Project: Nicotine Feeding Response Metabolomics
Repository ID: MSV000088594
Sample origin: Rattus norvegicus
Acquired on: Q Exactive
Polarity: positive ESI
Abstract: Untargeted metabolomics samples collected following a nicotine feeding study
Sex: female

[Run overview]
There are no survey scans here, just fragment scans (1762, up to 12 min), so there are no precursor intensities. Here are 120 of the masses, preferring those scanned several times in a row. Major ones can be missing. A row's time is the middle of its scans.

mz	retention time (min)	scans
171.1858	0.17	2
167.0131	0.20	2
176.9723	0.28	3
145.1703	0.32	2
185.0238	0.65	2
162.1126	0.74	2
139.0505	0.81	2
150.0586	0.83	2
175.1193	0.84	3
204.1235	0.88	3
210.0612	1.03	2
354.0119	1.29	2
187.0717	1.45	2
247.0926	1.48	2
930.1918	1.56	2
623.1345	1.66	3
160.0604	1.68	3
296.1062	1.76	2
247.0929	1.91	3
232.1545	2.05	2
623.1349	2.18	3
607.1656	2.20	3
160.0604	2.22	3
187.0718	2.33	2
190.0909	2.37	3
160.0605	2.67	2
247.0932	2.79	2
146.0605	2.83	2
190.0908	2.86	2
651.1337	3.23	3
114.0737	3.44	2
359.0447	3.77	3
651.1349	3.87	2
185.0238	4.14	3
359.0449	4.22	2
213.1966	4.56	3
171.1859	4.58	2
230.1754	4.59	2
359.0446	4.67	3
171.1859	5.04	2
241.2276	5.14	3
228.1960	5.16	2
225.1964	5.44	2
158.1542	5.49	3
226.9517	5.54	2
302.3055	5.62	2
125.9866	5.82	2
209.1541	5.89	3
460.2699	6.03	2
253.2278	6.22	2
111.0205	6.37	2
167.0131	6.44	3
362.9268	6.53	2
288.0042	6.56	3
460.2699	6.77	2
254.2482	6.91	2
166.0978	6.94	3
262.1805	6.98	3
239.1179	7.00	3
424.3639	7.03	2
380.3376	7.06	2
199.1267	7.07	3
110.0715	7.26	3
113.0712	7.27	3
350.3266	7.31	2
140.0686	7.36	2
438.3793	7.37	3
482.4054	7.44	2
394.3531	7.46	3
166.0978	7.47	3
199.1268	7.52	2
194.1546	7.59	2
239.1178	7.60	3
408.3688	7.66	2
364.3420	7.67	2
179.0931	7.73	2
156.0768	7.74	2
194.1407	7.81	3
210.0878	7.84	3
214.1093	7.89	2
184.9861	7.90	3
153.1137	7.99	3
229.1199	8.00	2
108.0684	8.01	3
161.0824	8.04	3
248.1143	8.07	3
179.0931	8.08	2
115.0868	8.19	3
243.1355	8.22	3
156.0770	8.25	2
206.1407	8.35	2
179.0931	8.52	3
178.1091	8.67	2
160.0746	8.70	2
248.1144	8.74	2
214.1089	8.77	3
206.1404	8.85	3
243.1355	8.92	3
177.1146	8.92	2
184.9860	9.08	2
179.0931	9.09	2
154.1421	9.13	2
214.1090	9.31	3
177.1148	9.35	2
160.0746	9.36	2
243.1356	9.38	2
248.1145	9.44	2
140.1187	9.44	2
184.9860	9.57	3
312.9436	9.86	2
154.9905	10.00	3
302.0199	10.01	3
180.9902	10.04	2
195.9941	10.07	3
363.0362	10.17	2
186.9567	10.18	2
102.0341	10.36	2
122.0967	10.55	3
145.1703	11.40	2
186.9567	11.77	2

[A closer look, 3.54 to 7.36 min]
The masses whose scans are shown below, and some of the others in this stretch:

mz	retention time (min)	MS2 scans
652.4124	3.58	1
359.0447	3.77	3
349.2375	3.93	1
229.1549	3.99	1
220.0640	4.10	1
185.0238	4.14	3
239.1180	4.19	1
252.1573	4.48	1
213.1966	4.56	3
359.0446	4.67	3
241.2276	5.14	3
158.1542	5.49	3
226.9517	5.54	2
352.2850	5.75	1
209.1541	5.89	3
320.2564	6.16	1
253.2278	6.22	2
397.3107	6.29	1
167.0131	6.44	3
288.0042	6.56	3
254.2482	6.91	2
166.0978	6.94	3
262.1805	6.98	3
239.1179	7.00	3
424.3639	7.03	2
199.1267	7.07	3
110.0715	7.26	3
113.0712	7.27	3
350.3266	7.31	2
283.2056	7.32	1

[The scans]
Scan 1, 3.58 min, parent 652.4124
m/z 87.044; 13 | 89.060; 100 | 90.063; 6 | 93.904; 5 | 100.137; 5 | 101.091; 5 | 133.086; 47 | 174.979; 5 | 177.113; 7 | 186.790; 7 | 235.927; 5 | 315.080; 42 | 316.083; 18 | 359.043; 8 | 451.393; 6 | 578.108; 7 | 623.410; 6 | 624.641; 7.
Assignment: Ion formula C28H62NO15+; adduct and structure open. (p = 0.99).
Peak formulas, by exact mass: 87.044 = C4H7O2+ | 89.060 = C4H9O2+ | 133.086 = C6H13O3+ | 177.113 = C8H17O4+

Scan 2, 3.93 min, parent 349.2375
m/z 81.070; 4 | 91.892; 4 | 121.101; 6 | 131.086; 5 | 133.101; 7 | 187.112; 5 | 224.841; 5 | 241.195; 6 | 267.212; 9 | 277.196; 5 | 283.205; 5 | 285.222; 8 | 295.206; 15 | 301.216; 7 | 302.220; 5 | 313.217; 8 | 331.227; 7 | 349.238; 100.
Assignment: Ion formula C21H33O4+; adduct and structure open. (p = 1.00).
Peak formulas, by exact mass: 81.070 = C6H9+ | 121.101 = C9H13+ | 131.086 = C10H11+ | 133.101 = C10H13+ | 187.112 = C13H15O+ | 241.195 = C18H25+ | 267.212 = C20H27+ | 277.196 = C21H25+ | 283.205 = C20H27O+ | 285.222 = C20H29O+ (CH2O2 + H2O lost) | 295.206 = C21H27O+ (3 H2O lost) | 301.216 = C20H29O2+ (CH4O2 lost) | 313.217 = C21H29O2+ (2 H2O lost) | 331.227 = C21H31O3+ (H2O lost) | 349.238 = C21H33O4+ (precursor)

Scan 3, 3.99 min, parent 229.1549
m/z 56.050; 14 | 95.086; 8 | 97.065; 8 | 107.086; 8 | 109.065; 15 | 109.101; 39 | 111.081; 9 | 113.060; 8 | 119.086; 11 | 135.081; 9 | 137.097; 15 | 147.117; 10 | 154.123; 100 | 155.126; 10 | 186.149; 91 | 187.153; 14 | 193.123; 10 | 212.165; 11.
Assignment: Ion formula C11H21N2O3+; adduct and structure open. (p = 0.91).
Peak formulas, by exact mass: 56.050 = C3H6N+ | 95.086 = C7H11+ | 97.065 = C6H9O+ | 107.086 = C8H11+ | 109.065 = C7H9O+ | 109.101 = C8H13+ | 111.081 = C7H11O+ | 113.060 = C6H9O2+ | 119.086 = C9H11+ | 135.081 = C9H11O+ | 137.097 = C9H13O+ (C2H8N2O2 lost) | 154.123 = C9H16NO+ (C2H5NO2 lost) | 186.149 = C10H20NO2+ (HNCO lost)
Chance of each structure for C11H20N2O3 [M+H]+: Desthiobiotin methyl ester, COC(=O)CCCCCC1NC(=O)NC1C: 30% | other: 70%

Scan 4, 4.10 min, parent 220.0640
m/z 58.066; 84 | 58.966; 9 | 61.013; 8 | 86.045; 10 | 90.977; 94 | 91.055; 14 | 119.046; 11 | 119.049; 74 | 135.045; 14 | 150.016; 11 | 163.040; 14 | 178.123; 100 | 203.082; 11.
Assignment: Low-mass fragments fit 91.055 C7H7+, 58.066 C3H8N+.

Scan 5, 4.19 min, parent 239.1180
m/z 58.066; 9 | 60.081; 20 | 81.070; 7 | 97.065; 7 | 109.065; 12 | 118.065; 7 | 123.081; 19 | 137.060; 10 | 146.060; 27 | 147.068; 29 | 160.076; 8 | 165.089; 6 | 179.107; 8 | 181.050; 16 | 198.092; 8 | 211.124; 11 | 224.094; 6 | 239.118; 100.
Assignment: Ion formula probably C15H15N2O+. (p = 0.63).
Peak formulas, by exact mass: 58.066 = C3H8N+ | 81.070 = C6H9+ | 97.065 = C6H9O+ | 109.065 = C7H9O+ | 118.065 = C8H8N+ | 123.081 = C8H11O+ | 146.060 = C9H8NO+ (C6H7N lost) | 147.068 = C9H9NO+• | 160.076 = C10H10NO+ (C5H5N lost) | 198.092 = C13H12NO+ (C2H3N lost) | 211.124 = C14H15N2+ (CO lost) | 224.094 = C14H12N2O+• | 239.118 = C15H15N2O+ (precursor)

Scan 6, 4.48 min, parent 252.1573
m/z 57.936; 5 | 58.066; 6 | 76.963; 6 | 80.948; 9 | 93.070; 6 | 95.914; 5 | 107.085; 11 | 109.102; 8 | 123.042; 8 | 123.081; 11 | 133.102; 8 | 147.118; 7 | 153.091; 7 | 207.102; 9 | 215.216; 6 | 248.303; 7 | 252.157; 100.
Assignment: C12H23NNaO3+; most likely C12H23NO3 as [M+Na]+. No structure assigned. (p = 0.92). Likely class: Fatty Acyls. Another ion of the same compound would help confirm this.
Peak formulas, by exact mass: 58.066 = C3H8N+ | 93.070 = C7H9+ | 107.085 = C8H11+ | 109.102 = C8H13+ | 123.042 = C5H8NaO2+ | 123.081 = C8H11O+ | 133.102 = C10H13+ | 147.118 = C11H15+ | 153.091 = C9H13O2+ | 252.157 = C12H23NNaO3+ (precursor)

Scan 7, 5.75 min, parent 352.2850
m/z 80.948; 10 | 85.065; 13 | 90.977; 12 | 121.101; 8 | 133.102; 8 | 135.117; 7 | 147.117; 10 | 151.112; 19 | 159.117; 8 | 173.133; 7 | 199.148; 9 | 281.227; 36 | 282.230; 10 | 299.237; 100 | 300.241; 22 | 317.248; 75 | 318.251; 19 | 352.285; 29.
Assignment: C21H38NO3+; most likely C21H34O3 as [M+NH4]+. No structure assigned. (p = 0.92).
Peak formulas, by exact mass: 85.065 = C5H9O+ | 121.101 = C9H13+ | 133.102 = C10H13+ | 135.117 = C10H15+ | 147.117 = C11H15+ | 151.112 = C10H15O+ | 159.117 = C12H15+ | 173.133 = C13H17+ | 281.227 = C21H29+ | 299.237 = C21H31O+ (2 H2O + NH3 lost) | 317.248 = C21H33O2+ (H2O + NH3 lost) | 352.285 = C21H38NO3+ (precursor)
Chance of each structure for C21H34O3 [M+NH4]+: 5alpha-pregnan-3alpha,11beta-diol-20-one, CC(=O)C1CCC2C3CCC4CC(O)CCC4(C)C3C(O)CC12C: 14% | CC(=O)C1CCC2C3CC(O)C4CC(O)CCC4(C)C3CCC12C: 10% | 3alpha,12alpha-Dihydroxy-5beta-pregnan-20-one, CC(=O)C1CCC2C3CCC4CC(O)CCC4(C)C3CC(O)C12C: 4% | CC(=O)C1(O)CCC2C3CCC4CC(O)CCC4(C)C3CCC21C: 4% | other: 68%

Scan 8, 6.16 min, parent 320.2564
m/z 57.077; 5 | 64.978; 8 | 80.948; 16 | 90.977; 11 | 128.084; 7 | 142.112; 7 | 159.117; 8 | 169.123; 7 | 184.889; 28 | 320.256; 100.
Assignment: Low-mass fragments fit 169.123 C10H17O2+.

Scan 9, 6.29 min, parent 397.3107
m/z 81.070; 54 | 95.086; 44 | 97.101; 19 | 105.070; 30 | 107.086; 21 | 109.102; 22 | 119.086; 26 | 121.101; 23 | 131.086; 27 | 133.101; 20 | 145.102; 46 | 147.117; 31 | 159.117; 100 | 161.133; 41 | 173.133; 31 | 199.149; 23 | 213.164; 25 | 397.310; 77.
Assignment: Ion formula C27H41O2+; adduct and structure open. (p = 1.00). Likely class: Steroids and steroid derivatives.
Peak formulas, by exact mass: 81.070 = C6H9+ | 95.086 = C7H11+ | 97.101 = C7H13+ | 105.070 = C8H9+ | 107.086 = C8H11+ | 109.102 = C8H13+ | 119.086 = C9H11+ | 121.101 = C9H13+ | 131.086 = C10H11+ | 133.101 = C10H13+ | 145.102 = C11H13+ | 147.117 = C11H15+ | 159.117 = C12H15+ | 161.133 = C12H17+ | 173.133 = C13H17+ | 199.149 = C15H19+ | 213.164 = C16H21+ | 397.310 = C27H41O2+ (precursor)

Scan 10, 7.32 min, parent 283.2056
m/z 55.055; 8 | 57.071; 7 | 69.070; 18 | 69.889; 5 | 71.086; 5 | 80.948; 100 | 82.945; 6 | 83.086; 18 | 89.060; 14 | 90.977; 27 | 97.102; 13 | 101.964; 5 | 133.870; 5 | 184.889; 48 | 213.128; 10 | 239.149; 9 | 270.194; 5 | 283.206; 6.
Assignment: Ion formula C20H27O+; adduct and structure open. A better scan would help confirm this. Much of the strong signal is not assigned to this ion.

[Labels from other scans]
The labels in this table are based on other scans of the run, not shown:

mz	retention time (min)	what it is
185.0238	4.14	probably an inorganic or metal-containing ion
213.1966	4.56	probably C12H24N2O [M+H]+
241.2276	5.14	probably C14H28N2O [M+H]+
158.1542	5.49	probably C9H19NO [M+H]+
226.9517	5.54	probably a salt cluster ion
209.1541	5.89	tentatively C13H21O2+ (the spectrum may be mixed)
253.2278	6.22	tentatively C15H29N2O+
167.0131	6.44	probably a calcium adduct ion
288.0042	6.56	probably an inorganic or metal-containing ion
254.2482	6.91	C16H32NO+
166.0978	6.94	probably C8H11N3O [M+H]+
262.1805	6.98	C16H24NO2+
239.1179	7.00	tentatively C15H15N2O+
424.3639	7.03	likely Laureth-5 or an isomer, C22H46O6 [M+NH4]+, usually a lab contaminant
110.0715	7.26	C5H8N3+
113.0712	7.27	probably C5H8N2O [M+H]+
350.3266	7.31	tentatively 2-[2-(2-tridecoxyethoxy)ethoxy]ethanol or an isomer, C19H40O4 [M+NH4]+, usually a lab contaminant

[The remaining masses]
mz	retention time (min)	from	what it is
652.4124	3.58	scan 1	C28H62NO15+
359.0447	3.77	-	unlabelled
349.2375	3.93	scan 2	C21H33O4+
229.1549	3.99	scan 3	C11H21N2O3+
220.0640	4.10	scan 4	unlabelled
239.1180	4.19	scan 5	tentatively C15H15N2O+
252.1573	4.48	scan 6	probably C12H23NO3 [M+Na]+
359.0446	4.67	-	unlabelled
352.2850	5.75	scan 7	probably C21H34O3 [M+NH4]+
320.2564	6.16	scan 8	unlabelled
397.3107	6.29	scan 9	C27H41O2+
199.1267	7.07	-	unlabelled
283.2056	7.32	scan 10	probably C20H27O+ (the spectrum may be mixed)